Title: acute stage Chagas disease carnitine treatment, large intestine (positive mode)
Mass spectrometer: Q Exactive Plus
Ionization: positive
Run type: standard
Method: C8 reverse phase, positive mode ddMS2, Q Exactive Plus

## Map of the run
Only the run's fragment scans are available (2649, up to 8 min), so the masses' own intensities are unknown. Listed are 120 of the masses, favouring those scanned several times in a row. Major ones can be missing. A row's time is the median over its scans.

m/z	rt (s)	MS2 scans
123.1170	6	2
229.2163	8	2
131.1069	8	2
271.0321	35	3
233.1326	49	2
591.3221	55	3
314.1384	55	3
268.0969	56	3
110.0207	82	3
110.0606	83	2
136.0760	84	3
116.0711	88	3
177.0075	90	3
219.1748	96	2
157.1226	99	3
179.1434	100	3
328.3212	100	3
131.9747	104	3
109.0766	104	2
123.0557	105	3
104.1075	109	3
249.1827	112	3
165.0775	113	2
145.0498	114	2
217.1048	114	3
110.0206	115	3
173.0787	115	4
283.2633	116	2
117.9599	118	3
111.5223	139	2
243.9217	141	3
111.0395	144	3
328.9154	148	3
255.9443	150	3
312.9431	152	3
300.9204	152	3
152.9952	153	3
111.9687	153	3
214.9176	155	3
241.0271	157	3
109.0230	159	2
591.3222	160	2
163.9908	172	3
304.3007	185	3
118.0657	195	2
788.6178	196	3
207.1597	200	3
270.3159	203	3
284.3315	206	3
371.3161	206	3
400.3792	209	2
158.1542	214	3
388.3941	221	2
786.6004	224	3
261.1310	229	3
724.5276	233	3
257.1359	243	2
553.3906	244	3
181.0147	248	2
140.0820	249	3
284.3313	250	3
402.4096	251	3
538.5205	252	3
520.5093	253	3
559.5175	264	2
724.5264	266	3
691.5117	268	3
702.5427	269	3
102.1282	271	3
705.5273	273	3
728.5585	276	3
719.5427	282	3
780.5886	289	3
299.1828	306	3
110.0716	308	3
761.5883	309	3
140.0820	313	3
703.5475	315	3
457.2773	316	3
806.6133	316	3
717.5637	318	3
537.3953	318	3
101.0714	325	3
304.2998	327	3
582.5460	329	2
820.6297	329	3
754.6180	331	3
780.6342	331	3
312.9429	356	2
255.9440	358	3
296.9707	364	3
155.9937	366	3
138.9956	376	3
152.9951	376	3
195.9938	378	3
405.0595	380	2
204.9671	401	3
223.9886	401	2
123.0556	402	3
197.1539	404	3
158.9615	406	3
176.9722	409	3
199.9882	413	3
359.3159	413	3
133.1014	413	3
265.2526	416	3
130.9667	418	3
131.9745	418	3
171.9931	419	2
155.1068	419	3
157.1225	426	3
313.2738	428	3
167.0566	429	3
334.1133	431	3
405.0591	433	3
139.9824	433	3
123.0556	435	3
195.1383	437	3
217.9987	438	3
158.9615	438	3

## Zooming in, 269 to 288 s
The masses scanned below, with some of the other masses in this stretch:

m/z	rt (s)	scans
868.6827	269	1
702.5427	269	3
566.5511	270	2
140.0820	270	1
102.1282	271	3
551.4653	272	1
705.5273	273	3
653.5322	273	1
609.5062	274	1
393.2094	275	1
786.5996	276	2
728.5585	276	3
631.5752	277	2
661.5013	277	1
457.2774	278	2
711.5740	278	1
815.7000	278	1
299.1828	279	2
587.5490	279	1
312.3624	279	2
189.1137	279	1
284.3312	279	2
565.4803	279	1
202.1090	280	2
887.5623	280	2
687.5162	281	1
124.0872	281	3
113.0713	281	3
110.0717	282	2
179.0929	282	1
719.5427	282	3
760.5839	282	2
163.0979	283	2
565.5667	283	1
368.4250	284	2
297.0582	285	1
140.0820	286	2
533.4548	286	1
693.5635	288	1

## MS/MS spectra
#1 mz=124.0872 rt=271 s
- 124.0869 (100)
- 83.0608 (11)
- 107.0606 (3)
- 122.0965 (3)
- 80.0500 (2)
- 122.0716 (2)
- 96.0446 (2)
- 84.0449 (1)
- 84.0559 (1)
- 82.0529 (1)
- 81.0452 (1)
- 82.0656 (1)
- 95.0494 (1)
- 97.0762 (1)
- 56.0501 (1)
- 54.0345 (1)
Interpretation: Composition C6H10N3+; not identified further. Estimated probability 1.00.
Peak assignments: 124.0869 C6H10N3+ precursor; 107.0606 C6H7N2+ (loss of NH3); 97.0762 C5H9N2+ (loss of HCN); 84.0559 C3H6N3+ (loss of C3H4); 83.0608 C4H7N2+ (loss of C2H3N); 82.0656 C5H8N+ (loss of CH2N2); 81.0452 C4H5N2+ (loss of C2H5N); 80.0500 C5H6N+ (loss of CH4N2); 56.0501 C3H6N+ (loss of C3H4N2); 54.0345 C3H4N+ (loss of C3H6N2)

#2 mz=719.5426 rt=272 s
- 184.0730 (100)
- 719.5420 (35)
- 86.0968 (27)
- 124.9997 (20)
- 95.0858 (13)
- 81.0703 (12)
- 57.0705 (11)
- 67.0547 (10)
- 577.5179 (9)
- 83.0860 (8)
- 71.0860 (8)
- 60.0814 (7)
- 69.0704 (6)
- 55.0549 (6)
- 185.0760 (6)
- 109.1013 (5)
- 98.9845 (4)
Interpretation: Fragments with one fitting formula: 109.1013 C8H13+, 95.0858 C7H11+, 86.0968 C5H12N+, 83.0860 C6H11+, 81.0703 C6H9+, 71.0860 C5H11+, 69.0704 C5H9+, 67.0547 C5H7+, 60.0814 C3H10N+, 57.0705 C4H9+, 55.0549 C4H7+. No formula scored well. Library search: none.

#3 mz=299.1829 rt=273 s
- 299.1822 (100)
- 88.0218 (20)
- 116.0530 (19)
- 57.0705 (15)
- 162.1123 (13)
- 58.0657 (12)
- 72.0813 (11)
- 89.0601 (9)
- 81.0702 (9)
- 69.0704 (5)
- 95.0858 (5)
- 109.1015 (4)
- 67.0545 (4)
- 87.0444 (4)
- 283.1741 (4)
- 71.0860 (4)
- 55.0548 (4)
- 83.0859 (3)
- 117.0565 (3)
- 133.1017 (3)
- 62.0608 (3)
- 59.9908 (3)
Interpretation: Fragments with one fitting formula: 133.1017 C10H13+, 109.1015 C8H13+, 95.0858 C7H11+, 89.0601 C4H9O2+, 87.0444 C4H7O2+, 83.0859 C6H11+, 81.0702 C6H9+, 72.0813 C4H10N+, 71.0860 C5H11+, 69.0704 C5H9+, 67.0545 C5H7+, 62.0608 C2H8NO+, 58.0657 C3H8N+, 57.0705 C4H9+, 55.0548 C4H7+. No formula scored well. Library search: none.

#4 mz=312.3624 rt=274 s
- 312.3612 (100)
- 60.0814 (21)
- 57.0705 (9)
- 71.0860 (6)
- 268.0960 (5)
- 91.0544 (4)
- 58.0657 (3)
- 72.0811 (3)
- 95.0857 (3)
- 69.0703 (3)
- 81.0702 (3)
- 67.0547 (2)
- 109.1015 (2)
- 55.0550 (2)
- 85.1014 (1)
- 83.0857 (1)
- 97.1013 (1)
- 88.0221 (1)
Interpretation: Composition C21H46N+; not identified further. Estimated probability 0.99.
Chance of each structure for C21H46N [M]+: trimethyl(octadecyl)azanium, CCCCCCCCCCCCCCCCCC[N+](C)(C)C (0.33); something else (0.67)
Peak assignments: 312.3612 C21H46N+ precursor; 97.1013 C7H13+; 85.1014 C6H13+; 83.0857 C6H11+; 72.0811 C4H10N+; 71.0860 C5H11+; 69.0703 C5H9+; 60.0814 C3H10N+; 58.0657 C3H8N+; 57.0705 C4H9+; 55.0550 C4H7+

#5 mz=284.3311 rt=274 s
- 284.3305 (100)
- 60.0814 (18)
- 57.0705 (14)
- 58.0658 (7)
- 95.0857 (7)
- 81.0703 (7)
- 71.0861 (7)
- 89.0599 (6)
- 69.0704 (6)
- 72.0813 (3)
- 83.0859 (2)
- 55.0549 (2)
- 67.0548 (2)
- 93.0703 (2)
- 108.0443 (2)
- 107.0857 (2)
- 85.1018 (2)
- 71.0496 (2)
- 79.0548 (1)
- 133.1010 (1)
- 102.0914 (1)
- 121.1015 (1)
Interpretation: Composition C19H42N+; not identified further. Estimated probability 1.00.
Peak assignments: 284.3305 C19H42N+ precursor; 85.1018 C6H13+ (loss of C13H29N); 83.0859 C6H11+; 71.0861 C5H11+; 69.0704 C5H9+; 57.0705 C4H9+; 55.0549 C4H7+

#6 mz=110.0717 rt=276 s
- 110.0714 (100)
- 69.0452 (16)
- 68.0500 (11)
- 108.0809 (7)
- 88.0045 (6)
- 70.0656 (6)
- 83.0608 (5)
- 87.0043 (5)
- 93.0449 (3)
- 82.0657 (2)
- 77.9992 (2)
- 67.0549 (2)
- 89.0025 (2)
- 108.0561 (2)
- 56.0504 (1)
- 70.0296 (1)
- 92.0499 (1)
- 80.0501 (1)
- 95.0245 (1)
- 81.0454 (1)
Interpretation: Composition C5H8N3+; not identified further. Estimated probability 1.00.
Peak assignments: 110.0714 C5H8N3+ precursor; 93.0449 C5H5N2+ (loss of NH3); 83.0608 C4H7N2+ (loss of HCN); 81.0454 C4H5N2+ (loss of CH3N); 70.0656 C4H8N+ (loss of CN2); 69.0452 C3H5N2+ (loss of C2H3N); 68.0500 C4H6N+ (loss of CH2N2); 56.0504 C3H6N+ (loss of C2H2N2)

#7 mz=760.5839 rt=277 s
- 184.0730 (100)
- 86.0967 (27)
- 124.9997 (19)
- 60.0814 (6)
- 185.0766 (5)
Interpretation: phosphatidylcholine; PC 34:1; C42H82NO8P; [M+H]+.
Peak assignments: 184.0730 C5H15NO4P+; 124.9997 C2H6O4P+; 86.0967 C5H12N+; 60.0814 C3H10N+

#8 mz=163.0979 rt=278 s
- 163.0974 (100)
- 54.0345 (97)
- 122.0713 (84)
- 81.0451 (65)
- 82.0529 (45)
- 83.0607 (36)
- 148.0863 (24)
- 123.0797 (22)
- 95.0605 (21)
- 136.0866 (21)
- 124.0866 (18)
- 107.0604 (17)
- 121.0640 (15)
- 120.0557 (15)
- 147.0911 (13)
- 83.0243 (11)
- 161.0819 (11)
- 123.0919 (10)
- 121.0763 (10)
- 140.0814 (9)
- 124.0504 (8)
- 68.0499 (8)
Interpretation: Composition C8H11N4+; not identified further. Estimated probability 1.00.
Peak assignments: 163.0974 C8H11N4+ precursor; 136.0866 C7H10N3+ (loss of HCN); 124.0866 C6H10N3+ (loss of C2HN); 123.0919 C7H11N2+ (loss of CN2); 123.0797 C6H9N3+•; 122.0713 C6H8N3+ (loss of C2H3N); 121.0763 C7H9N2+ (loss of CH2N2); 121.0640 C6H7N3+•; 120.0557 C6H6N3+ (loss of C2H5N); 107.0604 C6H7N2+ (loss of C2H4N2); 95.0605 C5H7N2+ (loss of C3H4N2); 83.0607 C4H7N2+ (loss of C4H4N2); 81.0451 C4H5N2+ (loss of C4H6N2); 68.0499 C4H6N+ (loss of C4H5N3); 54.0345 C3H4N+ (loss of C5H7N3)

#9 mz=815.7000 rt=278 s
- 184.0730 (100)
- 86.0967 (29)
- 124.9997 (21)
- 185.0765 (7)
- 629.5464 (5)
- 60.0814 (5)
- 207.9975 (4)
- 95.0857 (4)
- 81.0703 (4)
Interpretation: SM 42:1;O2, C47H95N2O6P, [M+H]+; sphingomyelin by its class-specific fragments. Sum composition; the individual chains are not resolved.
Peak assignments: 184.0730 C5H15NO4P+; 124.9997 C2H6O4P+; 95.0857 C7H11+; 86.0967 C5H12N+; 81.0703 C6H9+; 60.0814 C3H10N+

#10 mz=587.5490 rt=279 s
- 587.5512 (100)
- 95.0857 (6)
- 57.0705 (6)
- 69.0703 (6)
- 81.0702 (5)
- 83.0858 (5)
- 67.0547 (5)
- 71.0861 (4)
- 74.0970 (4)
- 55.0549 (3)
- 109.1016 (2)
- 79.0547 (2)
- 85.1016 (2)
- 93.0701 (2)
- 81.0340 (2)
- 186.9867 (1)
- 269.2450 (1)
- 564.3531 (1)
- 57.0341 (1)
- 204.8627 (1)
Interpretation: [M+Na]+ of C36H72N2O2; a weak lead is N-[2-(hexadecanoylamino)ethyl]octadecanamide, CCCCCCCCCCCCCCCCCC(=O)NCCNC(=O)CCCCCCCCCCCCCCC or something close to it. This ion alone may not settle the call. Estimated probability 0.66.
Peak assignments: 587.5512 C36H72N2NaO2+ precursor; 109.1016 C8H13+; 95.0857 C7H11+; 93.0701 C7H9+; 85.1016 C6H13+; 83.0858 C6H11+; 81.0702 C6H9+; 81.0340 C5H5O+; 79.0547 C6H7+; 74.0970 C4H12N+; 71.0861 C5H11+; 69.0703 C5H9+; 67.0547 C5H7+; 57.0705 C4H9+; 57.0341 C3H5O+; 55.0549 C4H7+

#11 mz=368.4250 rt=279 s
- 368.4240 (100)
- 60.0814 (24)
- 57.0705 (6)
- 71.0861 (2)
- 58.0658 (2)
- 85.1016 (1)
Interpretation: Composition C25H54N+; not identified further. Estimated probability 0.99.
Peak assignments: 368.4240 C25H54N+ precursor; 85.1016 C6H13+; 71.0861 C5H11+; 60.0814 C3H10N+; 58.0658 C3H8N+; 57.0705 C4H9+

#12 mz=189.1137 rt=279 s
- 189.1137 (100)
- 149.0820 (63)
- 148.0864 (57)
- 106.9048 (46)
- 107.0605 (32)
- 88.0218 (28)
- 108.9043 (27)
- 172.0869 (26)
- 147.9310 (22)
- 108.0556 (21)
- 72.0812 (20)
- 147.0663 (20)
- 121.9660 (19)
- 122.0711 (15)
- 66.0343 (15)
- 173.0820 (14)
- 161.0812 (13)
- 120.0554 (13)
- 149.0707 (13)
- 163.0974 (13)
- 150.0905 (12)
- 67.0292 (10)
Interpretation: Tentative composition C10H13N4+. Estimated probability 0.63.
Peak assignments: 189.1137 C10H13N4+ precursor; 173.0820 C9H9N4+ (loss of CH4); 172.0869 C10H10N3+ (loss of NH3); 163.0974 C8H11N4+ (loss of C2H2); 150.0905 C7H10N4+•; 149.0820 C7H9N4+ (loss of C3H4); 148.0864 C8H10N3+ (loss of C2H3N); 147.0663 C7H7N4+ (loss of C3H6); 122.0711 C6H8N3+ (loss of C4H5N); 120.0554 C6H6N3+ (loss of C4H7N); 108.0556 C5H6N3+ (loss of C5H7N); 107.0605 C6H7N2+ (loss of C4H6N2); 72.0812 C4H10N+ (loss of C6H3N3); 67.0292 C3H3N2+ (loss of C7H10N2); 66.0343 C4H4N+ (loss of C6H9N3)

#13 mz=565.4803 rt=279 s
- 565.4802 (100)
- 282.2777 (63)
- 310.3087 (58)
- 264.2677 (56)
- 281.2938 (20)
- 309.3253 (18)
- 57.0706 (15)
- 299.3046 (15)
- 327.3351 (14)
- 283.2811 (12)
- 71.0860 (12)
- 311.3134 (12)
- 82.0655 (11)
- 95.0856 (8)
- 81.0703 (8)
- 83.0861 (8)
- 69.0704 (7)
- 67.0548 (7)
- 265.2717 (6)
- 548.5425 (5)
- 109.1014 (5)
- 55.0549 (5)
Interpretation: Fragments with one fitting formula: 109.1014 C8H13+, 95.0856 C7H11+, 83.0861 C6H11+, 82.0655 C5H8N+, 81.0703 C6H9+, 71.0860 C5H11+, 69.0704 C5H9+, 67.0548 C5H7+, 57.0706 C4H9+, 55.0549 C4H7+. No formula scored well. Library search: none.

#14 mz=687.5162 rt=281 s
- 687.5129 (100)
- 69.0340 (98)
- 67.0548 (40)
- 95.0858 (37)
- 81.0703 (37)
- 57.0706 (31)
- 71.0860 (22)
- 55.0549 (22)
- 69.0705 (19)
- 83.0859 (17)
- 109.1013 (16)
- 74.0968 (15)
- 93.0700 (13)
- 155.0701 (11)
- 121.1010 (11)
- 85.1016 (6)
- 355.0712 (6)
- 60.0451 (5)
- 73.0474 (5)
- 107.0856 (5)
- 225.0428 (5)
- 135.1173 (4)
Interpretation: Fragments with one fitting formula: 121.1010 C9H13+, 109.1013 C8H13+, 95.0858 C7H11+, 93.0700 C7H9+, 85.1016 C6H13+, 83.0859 C6H11+, 81.0703 C6H9+, 74.0968 C4H12N+, 71.0860 C5H11+, 69.0705 C5H9+, 69.0340 C4H5O+, 67.0548 C5H7+, 60.0451 C2H6NO+, 57.0706 C4H9+, 55.0549 C4H7+. Ranked ion formulas (unconfirmed): C37H71N2O9+, score 0.14. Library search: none.

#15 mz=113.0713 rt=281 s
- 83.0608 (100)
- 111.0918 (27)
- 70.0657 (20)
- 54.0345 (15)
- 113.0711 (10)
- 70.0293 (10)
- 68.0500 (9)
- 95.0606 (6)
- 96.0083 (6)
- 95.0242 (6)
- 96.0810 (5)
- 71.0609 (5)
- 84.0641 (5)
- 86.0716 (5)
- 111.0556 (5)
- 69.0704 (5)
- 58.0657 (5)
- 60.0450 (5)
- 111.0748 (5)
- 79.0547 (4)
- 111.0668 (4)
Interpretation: Likely formula C5H8N2O ([M+H]+, ion C5H9N2O+). Estimated probability 0.73.
Chance of each structure for C5H8N2O [M+H]+: 2H-pyrimidin-1-ylmethanol, OCN1C=CC=NC1 (0.05); 3-(2-oxoethylamino)propanenitrile, N#CCCNCC=O (0.05); something else (0.90)
Peak assignments: 113.0711 C5H9N2O+ precursor; 95.0606 C5H7N2+ (loss of H2O); 83.0608 C4H7N2+ (loss of CH2O); 71.0609 C3H7N2+ (loss of C2H2O); 70.0657 C4H8N+ (loss of HNCO); 70.0293 C3H4NO+ (loss of C2H5N); 68.0500 C4H6N+ (loss of CH3NO); 60.0450 C2H6NO+ (loss of C3H3N); 58.0657 C3H8N+ (loss of C2HNO); 54.0345 C3H4N+ (loss of C2H5NO)

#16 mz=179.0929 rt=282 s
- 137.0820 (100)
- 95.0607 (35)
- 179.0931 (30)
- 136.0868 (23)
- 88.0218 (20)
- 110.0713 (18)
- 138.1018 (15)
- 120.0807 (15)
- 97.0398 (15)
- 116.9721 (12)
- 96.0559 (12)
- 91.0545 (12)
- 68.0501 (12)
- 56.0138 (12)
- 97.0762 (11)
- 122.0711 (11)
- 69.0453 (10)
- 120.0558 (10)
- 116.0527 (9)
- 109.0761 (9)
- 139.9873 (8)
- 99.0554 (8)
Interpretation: Likely formula C8H10N4O ([M+H]+, ion C8H11N4O+). Estimated probability 0.83.
Peak assignments: 179.0931 C8H11N4O+ precursor; 137.0820 C6H9N4+ (loss of C2H2O); 136.0868 C7H10N3+ (loss of HNCO); 122.0711 C6H8N3+ (loss of C2H3NO); 120.0558 C6H6N3+ (loss of C2H5NO); 110.0713 C5H8N3+ (loss of C3H3NO); 109.0761 C6H9N2+ (loss of C2H2N2O); 99.0554 C4H7N2O+ (loss of C4H4N2); 97.0762 C5H9N2+ (loss of C3H2N2O); 97.0398 C4H5N2O+ (loss of C4H6N2); 96.0559 C4H6N3+ (loss of C4H5NO); 95.0607 C5H7N2+ (loss of C3H4N2O); 69.0453 C3H5N2+ (loss of C5H6N2O); 68.0501 C4H6N+ (loss of C4H5N3O); 56.0138 C2H2NO+ (loss of C6H9N3)

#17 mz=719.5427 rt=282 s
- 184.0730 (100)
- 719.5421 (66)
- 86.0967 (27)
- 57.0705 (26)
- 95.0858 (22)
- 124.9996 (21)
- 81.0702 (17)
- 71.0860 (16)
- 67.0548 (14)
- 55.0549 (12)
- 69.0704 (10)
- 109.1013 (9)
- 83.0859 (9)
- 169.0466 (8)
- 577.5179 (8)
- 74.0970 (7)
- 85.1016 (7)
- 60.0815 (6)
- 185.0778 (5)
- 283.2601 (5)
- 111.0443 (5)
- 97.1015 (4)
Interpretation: Fragments with one fitting formula: 109.1013 C8H13+, 95.0858 C7H11+, 86.0967 C5H12N+, 85.1016 C6H13+, 83.0859 C6H11+, 81.0702 C6H9+, 74.0970 C4H12N+, 71.0860 C5H11+, 69.0704 C5H9+, 67.0548 C5H7+, 60.0815 C3H10N+, 57.0705 C4H9+, 55.0549 C4H7+. No formula scored well. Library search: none.

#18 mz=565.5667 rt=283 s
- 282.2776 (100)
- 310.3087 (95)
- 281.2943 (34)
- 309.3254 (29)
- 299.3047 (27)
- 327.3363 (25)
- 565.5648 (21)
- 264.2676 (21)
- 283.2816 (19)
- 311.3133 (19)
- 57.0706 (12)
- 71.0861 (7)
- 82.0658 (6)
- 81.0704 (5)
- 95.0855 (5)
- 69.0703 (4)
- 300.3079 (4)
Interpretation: Comes out with scan 10, and together they fit one molecule, C36H72N2O2, as [M+Na]+ there and [M+H]+ here. The ion is then C36H73N2O2+.

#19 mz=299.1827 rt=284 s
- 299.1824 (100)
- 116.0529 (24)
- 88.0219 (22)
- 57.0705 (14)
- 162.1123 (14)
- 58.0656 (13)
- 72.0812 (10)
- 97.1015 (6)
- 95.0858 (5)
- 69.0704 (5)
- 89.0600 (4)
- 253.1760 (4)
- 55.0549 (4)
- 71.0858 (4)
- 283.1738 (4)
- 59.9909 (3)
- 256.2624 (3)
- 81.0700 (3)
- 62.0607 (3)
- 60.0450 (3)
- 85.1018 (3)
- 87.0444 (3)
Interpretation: Fragments with one fitting formula: 97.1015 C7H13+, 95.0858 C7H11+, 89.0600 C4H9O2+, 87.0444 C4H7O2+, 85.1018 C6H13+, 81.0700 C6H9+, 72.0812 C4H10N+, 71.0858 C5H11+, 69.0704 C5H9+, 62.0607 C2H8NO+, 60.0450 C2H6NO+, 58.0656 C3H8N+, 57.0705 C4H9+, 55.0549 C4H7+. No formula scored well. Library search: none.

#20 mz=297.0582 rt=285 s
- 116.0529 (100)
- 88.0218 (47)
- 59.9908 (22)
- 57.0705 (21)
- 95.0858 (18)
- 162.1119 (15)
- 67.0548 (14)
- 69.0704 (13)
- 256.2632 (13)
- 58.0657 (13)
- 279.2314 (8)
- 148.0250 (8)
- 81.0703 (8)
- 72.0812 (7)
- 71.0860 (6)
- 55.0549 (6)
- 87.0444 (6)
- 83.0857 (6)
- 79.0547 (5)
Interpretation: Fragments with one fitting formula: 95.0858 C7H11+, 87.0444 C4H7O2+, 83.0857 C6H11+, 81.0703 C6H9+, 79.0547 C6H7+, 72.0812 C4H10N+, 71.0860 C5H11+, 69.0704 C5H9+, 67.0548 C5H7+, 58.0657 C3H8N+, 57.0705 C4H9+, 55.0549 C4H7+. No formula scored well. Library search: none.

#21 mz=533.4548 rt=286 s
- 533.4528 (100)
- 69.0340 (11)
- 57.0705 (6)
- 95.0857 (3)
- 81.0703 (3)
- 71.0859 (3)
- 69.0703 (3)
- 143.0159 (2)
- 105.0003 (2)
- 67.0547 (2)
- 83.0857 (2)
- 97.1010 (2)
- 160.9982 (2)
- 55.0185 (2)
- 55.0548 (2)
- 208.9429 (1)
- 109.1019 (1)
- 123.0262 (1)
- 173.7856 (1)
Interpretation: Fragments with one fitting formula: 109.1019 C8H13+, 97.1010 C7H13+, 95.0857 C7H11+, 83.0857 C6H11+, 81.0703 C6H9+, 71.0859 C5H11+, 69.0703 C5H9+, 69.0340 C4H5O+, 67.0547 C5H7+, 57.0705 C4H9+, 55.0548 C4H7+, 55.0185 C3H3O+. Ranked ion formulas (unconfirmed): C34H61O4+, score 0.34. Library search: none.

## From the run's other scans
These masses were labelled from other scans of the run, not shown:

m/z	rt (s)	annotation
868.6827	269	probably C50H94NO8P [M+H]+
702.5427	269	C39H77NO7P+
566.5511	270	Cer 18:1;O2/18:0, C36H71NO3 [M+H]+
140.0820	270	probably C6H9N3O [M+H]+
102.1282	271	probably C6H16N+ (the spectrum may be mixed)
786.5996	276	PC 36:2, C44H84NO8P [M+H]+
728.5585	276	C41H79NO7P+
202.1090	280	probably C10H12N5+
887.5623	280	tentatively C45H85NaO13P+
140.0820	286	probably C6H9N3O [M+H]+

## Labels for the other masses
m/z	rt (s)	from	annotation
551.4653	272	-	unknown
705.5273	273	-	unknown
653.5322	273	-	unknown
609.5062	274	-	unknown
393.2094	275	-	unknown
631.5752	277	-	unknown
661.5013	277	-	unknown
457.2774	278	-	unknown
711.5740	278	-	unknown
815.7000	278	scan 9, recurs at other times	SM 42:1;O2, C47H95N2O6P [M+H]+ (perhaps background, or a peak's tail)
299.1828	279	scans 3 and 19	unknown
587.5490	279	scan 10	tentatively N-[2-(hexadecanoylamino)ethyl]octadecanamide or an isomer, C36H72N2O2 [M+Na]+, usually a lab contaminant
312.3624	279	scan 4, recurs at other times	C21H46N+ (perhaps background, or a peak's tail)
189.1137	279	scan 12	tentatively C10H13N4+
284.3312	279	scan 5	C19H42N+
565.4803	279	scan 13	unknown
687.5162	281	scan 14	unknown
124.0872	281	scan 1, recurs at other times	C6H10N3+ (perhaps background, or a peak's tail)
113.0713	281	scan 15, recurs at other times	probably C5H8N2O [M+H]+ (perhaps background, or a peak's tail)
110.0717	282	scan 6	C5H8N3+
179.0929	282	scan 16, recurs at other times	probably C8H10N4O [M+H]+ (perhaps background, or a peak's tail)
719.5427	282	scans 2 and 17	unknown
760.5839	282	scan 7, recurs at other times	PC 34:1, C42H82NO8P [M+H]+ (perhaps background, or a peak's tail)
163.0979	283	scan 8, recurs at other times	C8H11N4+ (perhaps background, or a peak's tail)
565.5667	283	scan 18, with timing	probably [M+H]+ of the molecule that gives 587.5490 (tentatively N-[2-(hexadecanoylamino)ethyl]octadecanamide or an isomer), usually a lab contaminant
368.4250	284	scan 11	C25H54N+
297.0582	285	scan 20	unknown
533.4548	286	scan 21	unknown
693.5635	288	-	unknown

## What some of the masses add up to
- At 279 s, 2 masses probably come from one molecule, tentatively N-[2-(hexadecanoylamino)ethyl]octadecanamide or an isomer (C36H72N2O2), usually a lab contaminant: 587.5490 [M+Na]+ and 565.5667 [M+H]+.